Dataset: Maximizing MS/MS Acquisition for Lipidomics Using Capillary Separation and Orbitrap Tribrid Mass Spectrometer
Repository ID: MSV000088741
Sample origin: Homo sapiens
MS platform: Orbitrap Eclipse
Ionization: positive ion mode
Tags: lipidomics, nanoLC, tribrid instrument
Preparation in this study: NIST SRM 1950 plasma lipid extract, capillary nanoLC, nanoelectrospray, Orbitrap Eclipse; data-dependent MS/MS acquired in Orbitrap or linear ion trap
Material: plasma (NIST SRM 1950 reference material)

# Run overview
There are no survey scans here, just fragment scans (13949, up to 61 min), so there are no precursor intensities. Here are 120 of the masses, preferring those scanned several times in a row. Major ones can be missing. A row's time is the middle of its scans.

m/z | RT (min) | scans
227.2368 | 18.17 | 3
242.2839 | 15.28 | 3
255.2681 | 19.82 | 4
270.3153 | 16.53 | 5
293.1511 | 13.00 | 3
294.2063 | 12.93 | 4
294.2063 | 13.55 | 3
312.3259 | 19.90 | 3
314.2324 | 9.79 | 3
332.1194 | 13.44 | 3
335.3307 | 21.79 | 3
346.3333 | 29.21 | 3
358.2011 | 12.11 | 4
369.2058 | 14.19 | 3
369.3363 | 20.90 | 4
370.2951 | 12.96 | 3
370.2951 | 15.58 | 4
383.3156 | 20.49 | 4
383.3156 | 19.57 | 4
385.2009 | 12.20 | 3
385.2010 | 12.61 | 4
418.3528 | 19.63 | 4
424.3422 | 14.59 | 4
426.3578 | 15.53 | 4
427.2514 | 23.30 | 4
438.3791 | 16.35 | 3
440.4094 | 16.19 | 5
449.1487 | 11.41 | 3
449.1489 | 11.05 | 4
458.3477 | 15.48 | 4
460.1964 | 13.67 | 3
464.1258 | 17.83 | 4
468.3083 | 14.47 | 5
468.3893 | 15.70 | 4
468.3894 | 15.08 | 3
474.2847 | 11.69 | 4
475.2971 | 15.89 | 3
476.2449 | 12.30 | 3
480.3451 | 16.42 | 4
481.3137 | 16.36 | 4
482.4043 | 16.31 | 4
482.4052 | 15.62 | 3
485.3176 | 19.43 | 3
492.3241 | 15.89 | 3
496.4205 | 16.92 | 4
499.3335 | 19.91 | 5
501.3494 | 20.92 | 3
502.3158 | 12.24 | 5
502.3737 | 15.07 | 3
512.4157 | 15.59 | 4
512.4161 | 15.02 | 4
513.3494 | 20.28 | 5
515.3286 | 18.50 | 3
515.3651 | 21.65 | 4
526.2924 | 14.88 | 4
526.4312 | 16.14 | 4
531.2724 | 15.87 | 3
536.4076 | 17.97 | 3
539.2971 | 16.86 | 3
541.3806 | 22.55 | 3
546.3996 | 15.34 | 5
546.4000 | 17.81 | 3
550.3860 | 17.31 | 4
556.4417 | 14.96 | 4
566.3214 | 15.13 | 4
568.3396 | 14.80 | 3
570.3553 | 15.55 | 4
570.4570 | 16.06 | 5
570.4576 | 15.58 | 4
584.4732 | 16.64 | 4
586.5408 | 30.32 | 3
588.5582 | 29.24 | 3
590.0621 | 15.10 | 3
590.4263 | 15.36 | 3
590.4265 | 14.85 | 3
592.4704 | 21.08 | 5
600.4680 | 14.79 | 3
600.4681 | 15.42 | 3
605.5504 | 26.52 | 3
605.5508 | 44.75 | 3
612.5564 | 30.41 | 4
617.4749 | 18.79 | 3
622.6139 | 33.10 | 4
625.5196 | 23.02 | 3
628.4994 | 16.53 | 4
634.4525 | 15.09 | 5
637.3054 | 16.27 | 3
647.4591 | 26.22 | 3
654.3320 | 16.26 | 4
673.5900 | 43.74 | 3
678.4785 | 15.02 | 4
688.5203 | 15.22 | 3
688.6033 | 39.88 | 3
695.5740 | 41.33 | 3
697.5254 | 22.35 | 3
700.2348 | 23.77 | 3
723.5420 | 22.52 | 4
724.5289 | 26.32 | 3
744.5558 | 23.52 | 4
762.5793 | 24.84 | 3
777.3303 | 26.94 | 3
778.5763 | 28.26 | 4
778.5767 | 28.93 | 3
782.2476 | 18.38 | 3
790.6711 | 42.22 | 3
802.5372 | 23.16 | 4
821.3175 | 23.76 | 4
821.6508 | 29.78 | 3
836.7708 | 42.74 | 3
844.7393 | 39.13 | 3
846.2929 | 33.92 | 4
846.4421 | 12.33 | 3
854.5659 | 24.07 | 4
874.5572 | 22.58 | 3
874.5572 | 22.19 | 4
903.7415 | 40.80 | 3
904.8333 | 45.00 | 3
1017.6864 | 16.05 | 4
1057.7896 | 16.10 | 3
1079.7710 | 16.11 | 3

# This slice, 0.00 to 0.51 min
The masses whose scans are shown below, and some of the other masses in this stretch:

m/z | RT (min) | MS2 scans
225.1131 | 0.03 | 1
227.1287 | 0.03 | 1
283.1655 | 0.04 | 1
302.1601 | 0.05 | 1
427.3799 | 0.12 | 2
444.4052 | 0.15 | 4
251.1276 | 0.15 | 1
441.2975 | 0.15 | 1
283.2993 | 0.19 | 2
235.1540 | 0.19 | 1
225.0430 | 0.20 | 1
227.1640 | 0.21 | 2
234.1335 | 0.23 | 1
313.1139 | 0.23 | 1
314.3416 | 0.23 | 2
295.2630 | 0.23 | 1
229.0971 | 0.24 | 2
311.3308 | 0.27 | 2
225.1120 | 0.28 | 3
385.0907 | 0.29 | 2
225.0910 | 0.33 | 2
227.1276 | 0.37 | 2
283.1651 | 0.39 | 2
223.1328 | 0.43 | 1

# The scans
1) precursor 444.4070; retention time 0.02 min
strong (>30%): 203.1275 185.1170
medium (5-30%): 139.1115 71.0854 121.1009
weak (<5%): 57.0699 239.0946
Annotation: Likely formula C26H50O4 ([M+NH4]+, ion C26H54NO4+). Confidence 0.96. Class: Fatty Acyls.
Assigned peaks: m/z 203.1275 C10H19O4+; m/z 185.1170 C10H17O3+; m/z 139.1115 C9H15O+; m/z 121.1009 C9H13+; m/z 71.0854 C5H11+; m/z 57.0699 C4H9+
Chance of each structure for C26H50O4 [M+NH4]+: bis (2ethylhexyl) sebacate, CCCCC(CC)COC(=O)CCCCCCCCC(=O)OCC(CC)CCCC 0.22; Dioctyl sebacate, CCCCCCCCOC(=O)CCCCCCCCC(=O)OCCCCCCCC 0.08; something else 0.70

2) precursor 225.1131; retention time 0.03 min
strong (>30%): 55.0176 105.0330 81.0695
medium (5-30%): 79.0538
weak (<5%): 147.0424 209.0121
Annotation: Likely formula C12H16O4 ([M+H]+, ion C12H17O4+). Confidence 0.93.
Assigned peaks: m/z 105.0330 C7H5O+; m/z 81.0695 C6H9+; m/z 79.0538 C6H7+; m/z 55.0176 C3H3O+
Chance of each structure for C12H16O4 [M+H]+: (2-prop-2-enoyloxycyclohexyl) prop-2-enoate, C=CC(=O)OC1CCCCC1OC(=O)C=C 0.08; (4-prop-2-enoyloxycyclohexyl) prop-2-enoate, C=CC(=O)OC1CCC(OC(=O)C=C)CC1 0.08; (3-prop-2-enoyloxycyclohexyl) prop-2-enoate, C=CC(=O)OC1CCCC(OC(=O)C=C)C1 0.03; something else 0.81

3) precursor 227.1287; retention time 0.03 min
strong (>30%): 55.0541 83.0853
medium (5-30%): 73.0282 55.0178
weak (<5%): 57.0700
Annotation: Likely formula C12H18O4 ([M+H]+, ion C12H19O4+). Confidence 0.98.
Assigned peaks: m/z 83.0853 C6H11+; m/z 73.0282 C3H5O2+; m/z 57.0700 C4H9+; m/z 55.0541 C4H7+; m/z 55.0178 C3H3O+
Chance of each structure for C12H18O4 [M+H]+: 1,6-Bis(acryloyloxy)hexane, C=CC(=O)OCCCCCCOC(=O)C=C 0.49; (3-methyl-5-prop-2-enoyloxypentyl) prop-2-enoate, C=CC(=O)OCCC(C)CCOC(=O)C=C 0.07; 2-prop-2-enoyloxyhexyl prop-2-enoate, C=CC(=O)OCC(CCCC)OC(=O)C=C 0.04; 5-prop-2-enoyloxyhexyl prop-2-enoate, C=CC(=O)OCCCCC(C)OC(=O)C=C 0.04; something else 0.36

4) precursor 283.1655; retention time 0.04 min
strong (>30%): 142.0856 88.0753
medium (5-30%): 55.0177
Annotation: Ion formula probably C14H23N2O4+. Confidence 0.74.
Assigned peaks: m/z 142.0856 C7H12NO2+; m/z 88.0753 C4H10NO+; m/z 55.0177 C3H3O+

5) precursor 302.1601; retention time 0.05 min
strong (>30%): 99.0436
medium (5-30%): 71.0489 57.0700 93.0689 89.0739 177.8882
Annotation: Composition C14H24NO6+; not identified further. Confidence 0.96.
Assigned peaks: m/z 99.0436 C5H7O2+; m/z 93.0689 C7H9+; m/z 71.0489 C4H7O+; m/z 57.0700 C4H9+

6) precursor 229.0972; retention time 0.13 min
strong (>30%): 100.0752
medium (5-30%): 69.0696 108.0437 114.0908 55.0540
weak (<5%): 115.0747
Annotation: Precursor ion composition C13H13N2O2+; no structure assigned.
Assigned peaks: m/z 108.0437 C6H6NO+; m/z 69.0696 C5H9+; m/z 55.0540 C4H7+

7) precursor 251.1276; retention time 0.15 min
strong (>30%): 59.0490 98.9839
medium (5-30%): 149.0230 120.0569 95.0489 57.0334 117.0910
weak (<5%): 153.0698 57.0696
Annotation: Likely formula C14H18O4 ([M+H]+, ion C14H19O4+). Confidence 0.94.
Assigned peaks: m/z 153.0698 C12H9+; m/z 149.0230 C8H5O3+; m/z 120.0569 C8H8O+•; m/z 117.0910 C6H13O2+; m/z 95.0489 C6H7O+; m/z 59.0490 C3H7O+; m/z 57.0696 C4H9+; m/z 57.0334 C3H5O+
Chance of each structure for C14H18O4 [M+H]+: Dipropyl phthalate, CCCOC(=O)c1ccccc1C(=O)OCCC 0.28; CC1COC(c2ccc(C3OCC(C)O3)cc2)O1 0.06; ethyl 2-(4-acetylphenoxy)-2-methylpropanoate, CCOC(=O)C(C)(C)Oc1ccc(C(C)=O)cc1 0.03; CC(C)(O)C(=O)c1ccc(C(=O)C(C)(C)O)cc1 0.03; something else 0.60

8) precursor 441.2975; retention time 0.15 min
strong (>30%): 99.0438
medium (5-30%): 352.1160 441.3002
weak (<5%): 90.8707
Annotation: Ion formula probably C26H42NaO4+. This ion alone may not settle the call. Confidence 0.82.
Assigned peaks: m/z 441.3002 precursor; m/z 99.0438 C5H7O2+

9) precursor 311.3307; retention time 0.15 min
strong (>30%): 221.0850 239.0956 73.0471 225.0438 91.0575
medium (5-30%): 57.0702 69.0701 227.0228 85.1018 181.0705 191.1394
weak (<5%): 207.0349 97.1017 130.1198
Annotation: Reads as siloxane background ion. Confidence 0.95.

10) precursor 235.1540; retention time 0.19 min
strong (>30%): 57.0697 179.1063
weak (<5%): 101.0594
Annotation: Likely formula C11H22O5 ([M+H]+, ion C11H23O5+). Confidence 0.85.
Assigned peaks: m/z 101.0594 C5H9O2+; m/z 57.0697 C4H9+

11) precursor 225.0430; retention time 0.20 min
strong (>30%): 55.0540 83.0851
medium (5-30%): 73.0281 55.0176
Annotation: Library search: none. Tentative formulas, best first: C7H13O6S+ 0.85. The first would be C7H12O6S as [M+H]+. Assuming C7H13O6S+: assigned product ions: 83.0851 C6H11+, 73.0281 C3H5O2+, 55.0540 C4H7+, 55.0176 C3H3O+.

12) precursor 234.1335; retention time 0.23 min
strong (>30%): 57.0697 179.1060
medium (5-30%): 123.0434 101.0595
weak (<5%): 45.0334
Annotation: Ion formula probably C10H20NO5+. This scan alone may not settle the call. Confidence 0.78.
Assigned peaks: m/z 123.0434 C7H7O2+; m/z 101.0595 C5H9O2+; m/z 57.0697 C4H9+; m/z 45.0334 C2H5O+

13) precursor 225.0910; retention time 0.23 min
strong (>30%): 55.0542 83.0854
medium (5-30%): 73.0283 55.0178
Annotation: Level 4: C15H12O2 | [M+H]+.
Assigned peaks: m/z 73.0283 C3H5O2+; m/z 55.0542 C4H7+; m/z 55.0178 C3H3O+

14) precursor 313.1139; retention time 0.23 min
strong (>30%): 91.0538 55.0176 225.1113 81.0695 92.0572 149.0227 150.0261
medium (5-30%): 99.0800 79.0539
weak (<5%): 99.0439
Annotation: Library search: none. No confident formula. Small ions: 99.0800 C6H11O+, 91.0538 C7H7+, 81.0695 C6H9+, 79.0539 C6H7+, 55.0176 C3H3O+.

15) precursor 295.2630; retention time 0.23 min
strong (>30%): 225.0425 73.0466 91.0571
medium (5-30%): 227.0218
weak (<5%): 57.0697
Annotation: Reads as siloxane background ion. Confidence 0.95.

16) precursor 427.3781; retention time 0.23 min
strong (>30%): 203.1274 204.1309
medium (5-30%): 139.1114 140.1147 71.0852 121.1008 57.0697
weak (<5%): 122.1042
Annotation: Likely formula C26H50O4 ([M+H]+, ion C26H51O4+). Confidence 0.99. Class: Fatty Acyls.
Assigned peaks: m/z 203.1274 C10H19O4+; m/z 139.1114 C9H15O+; m/z 121.1008 C9H13+; m/z 71.0852 C5H11+; m/z 57.0697 C4H9+

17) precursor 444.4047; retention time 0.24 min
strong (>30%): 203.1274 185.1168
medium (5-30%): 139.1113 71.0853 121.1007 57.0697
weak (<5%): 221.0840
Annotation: Composition C26H54NO4+; not identified further. Confidence 1.00. Class: Fatty Acyls.
Assigned peaks: m/z 203.1274 C10H19O4+; m/z 185.1168 C10H17O3+; m/z 139.1113 C9H15O+; m/z 121.1007 C9H13+; m/z 71.0853 C5H11+; m/z 57.0697 C4H9+

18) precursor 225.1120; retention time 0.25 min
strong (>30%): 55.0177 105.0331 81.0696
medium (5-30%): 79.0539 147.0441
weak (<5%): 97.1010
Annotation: Composition C12H17O4+; not identified further. Confidence 0.99.
Assigned peaks: m/z 147.0441 C9H7O2+; m/z 105.0331 C7H5O+; m/z 97.1010 C7H13+; m/z 81.0696 C6H9+; m/z 79.0539 C6H7+; m/z 55.0177 C3H3O+

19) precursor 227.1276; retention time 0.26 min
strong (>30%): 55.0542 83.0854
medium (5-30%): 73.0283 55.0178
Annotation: Likely formula C12H18O4 ([M+H]+, ion C12H19O4+). Confidence 0.99.
Assigned peaks: m/z 83.0854 C6H11+; m/z 73.0283 C3H5O2+; m/z 55.0542 C4H7+; m/z 55.0178 C3H3O+
Chance of each structure for C12H18O4 [M+H]+: 1,6-Bis(acryloyloxy)hexane, C=CC(=O)OCCCCCCOC(=O)C=C 0.49; (3-methyl-5-prop-2-enoyloxypentyl) prop-2-enoate, C=CC(=O)OCCC(C)CCOC(=O)C=C 0.07; 2-prop-2-enoyloxyhexyl prop-2-enoate, C=CC(=O)OCC(CCCC)OC(=O)C=C 0.04; 5-prop-2-enoyloxyhexyl prop-2-enoate, C=CC(=O)OCCCCC(C)OC(=O)C=C 0.04; something else 0.36

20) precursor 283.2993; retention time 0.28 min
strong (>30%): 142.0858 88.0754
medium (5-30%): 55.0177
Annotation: Ion formula probably C19H39O+. This ion alone may not settle the call. Much of the strong signal is not assigned to this ion.

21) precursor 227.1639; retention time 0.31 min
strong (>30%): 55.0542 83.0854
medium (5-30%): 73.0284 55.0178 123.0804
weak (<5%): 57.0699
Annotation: Likely formula C13H22O3 ([M+H]+, ion C13H23O3+). Confidence 0.89.
Assigned peaks: m/z 123.0804 C8H11O+; m/z 83.0854 C6H11+; m/z 73.0284 C3H5O2+; m/z 57.0699 C4H9+; m/z 55.0542 C4H7+; m/z 55.0178 C3H3O+

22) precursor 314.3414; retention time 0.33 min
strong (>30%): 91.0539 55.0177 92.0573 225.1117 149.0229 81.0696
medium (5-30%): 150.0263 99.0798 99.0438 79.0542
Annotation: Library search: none. No confident formula. Small ions: 99.0798 C6H11O+, 99.0438 C5H7O2+, 91.0539 C7H7+, 81.0696 C6H9+, 79.0542 C6H7+, 55.0177 C3H3O+.

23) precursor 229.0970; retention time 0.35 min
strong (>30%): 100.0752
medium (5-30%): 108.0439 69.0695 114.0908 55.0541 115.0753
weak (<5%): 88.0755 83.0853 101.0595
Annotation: Formula only (level 4): ion C13H13N2O2+; adduct uncertain.
Assigned peaks: m/z 108.0439 C6H6NO+; m/z 101.0595 C5H9O2+; m/z 69.0695 C5H9+; m/z 55.0541 C4H7+

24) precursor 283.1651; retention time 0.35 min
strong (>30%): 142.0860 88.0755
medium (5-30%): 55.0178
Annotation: Ion formula probably C14H23N2O4+. Confidence 0.74.
Assigned peaks: m/z 142.0860 C7H12NO2+; m/z 88.0755 C4H10NO+; m/z 55.0178 C3H3O+

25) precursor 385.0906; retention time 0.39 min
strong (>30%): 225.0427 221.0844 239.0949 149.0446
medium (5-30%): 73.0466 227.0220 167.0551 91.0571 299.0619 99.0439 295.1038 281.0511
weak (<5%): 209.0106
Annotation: Reads as siloxane background ion. Confidence 0.95.

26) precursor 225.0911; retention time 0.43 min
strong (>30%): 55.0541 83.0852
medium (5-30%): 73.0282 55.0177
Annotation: Level 4: C15H13O2+.
Assigned peaks: m/z 73.0282 C3H5O2+; m/z 55.0541 C4H7+; m/z 55.0177 C3H3O+

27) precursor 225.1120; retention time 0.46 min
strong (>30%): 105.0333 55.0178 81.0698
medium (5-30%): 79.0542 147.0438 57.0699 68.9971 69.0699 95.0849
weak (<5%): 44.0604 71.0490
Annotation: Composition C12H17O4+; not identified further. Confidence 0.99.
Assigned peaks: m/z 147.0438 C9H7O2+; m/z 105.0333 C7H5O+; m/z 95.0849 C7H11+; m/z 81.0698 C6H9+; m/z 79.0542 C6H7+; m/z 71.0490 C4H7O+; m/z 69.0699 C5H9+; m/z 68.9971 C3HO2+; m/z 57.0699 C4H9+; m/z 55.0178 C3H3O+

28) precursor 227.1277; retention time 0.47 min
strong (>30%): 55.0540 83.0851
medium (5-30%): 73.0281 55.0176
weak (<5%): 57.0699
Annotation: Likely formula C12H18O4 ([M+H]+, ion C12H19O4+). Confidence 0.99.
Assigned peaks: m/z 83.0851 C6H11+; m/z 73.0281 C3H5O2+; m/z 57.0699 C4H9+; m/z 55.0540 C4H7+; m/z 55.0176 C3H3O+
Chance of each structure for C12H18O4 [M+H]+: 1,6-Bis(acryloyloxy)hexane, C=CC(=O)OCCCCCCOC(=O)C=C 0.49; (3-methyl-5-prop-2-enoyloxypentyl) prop-2-enoate, C=CC(=O)OCCC(C)CCOC(=O)C=C 0.07; 2-prop-2-enoyloxyhexyl prop-2-enoate, C=CC(=O)OCC(CCCC)OC(=O)C=C 0.04; 5-prop-2-enoyloxyhexyl prop-2-enoate, C=CC(=O)OCCCCC(C)OC(=O)C=C 0.04; something else 0.36

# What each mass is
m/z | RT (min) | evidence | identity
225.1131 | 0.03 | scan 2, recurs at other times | probably C12H16O4 [M+H]+ (perhaps background, or a peak's tail)
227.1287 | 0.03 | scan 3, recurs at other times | probably C12H18O4 [M+H]+ (perhaps background, or a peak's tail)
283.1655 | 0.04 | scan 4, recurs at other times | tentatively C14H23N2O4+ (perhaps background, or a peak's tail)
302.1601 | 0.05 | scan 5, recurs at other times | C14H24NO6+ (perhaps background, or a peak's tail)
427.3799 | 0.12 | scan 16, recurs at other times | probably C26H50O4 [M+H]+ (perhaps background, or a peak's tail)
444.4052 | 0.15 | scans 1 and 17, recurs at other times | probably C26H50O4 [M+NH4]+ (perhaps background, or a peak's tail)
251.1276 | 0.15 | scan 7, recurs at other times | probably C14H18O4 [M+H]+ (perhaps background, or a peak's tail)
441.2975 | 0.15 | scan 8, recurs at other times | tentatively C26H42NaO4+ (perhaps background, or a peak's tail)
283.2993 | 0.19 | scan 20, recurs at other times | tentatively C19H39O+ (the spectrum may be mixed) (perhaps background, or a peak's tail)
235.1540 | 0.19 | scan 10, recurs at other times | probably C11H22O5 [M+H]+ (perhaps background, or a peak's tail)
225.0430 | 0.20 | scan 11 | unassigned
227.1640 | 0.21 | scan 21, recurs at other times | probably C13H22O3 [M+H]+ (perhaps background, or a peak's tail)
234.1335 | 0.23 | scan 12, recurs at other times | tentatively C10H20NO5+ (perhaps background, or a peak's tail)
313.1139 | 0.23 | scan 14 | unassigned
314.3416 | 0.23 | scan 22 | unassigned
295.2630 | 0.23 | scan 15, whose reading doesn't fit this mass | unassigned
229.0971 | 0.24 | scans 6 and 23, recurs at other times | C13H13N2O2+ (perhaps background, or a peak's tail)
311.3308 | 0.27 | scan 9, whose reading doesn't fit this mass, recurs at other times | unassigned (perhaps background, or a peak's tail)
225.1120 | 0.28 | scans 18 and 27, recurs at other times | C12H17O4+ (perhaps background, or a peak's tail)
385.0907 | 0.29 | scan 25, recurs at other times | probably a siloxane background ion (perhaps background, or a peak's tail)
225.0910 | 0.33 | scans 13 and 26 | probably C15H12O2 [M+H]+
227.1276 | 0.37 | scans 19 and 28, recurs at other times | probably C12H18O4 [M+H]+ (perhaps background, or a peak's tail)
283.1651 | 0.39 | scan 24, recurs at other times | tentatively C14H23N2O4+ (perhaps background, or a peak's tail)
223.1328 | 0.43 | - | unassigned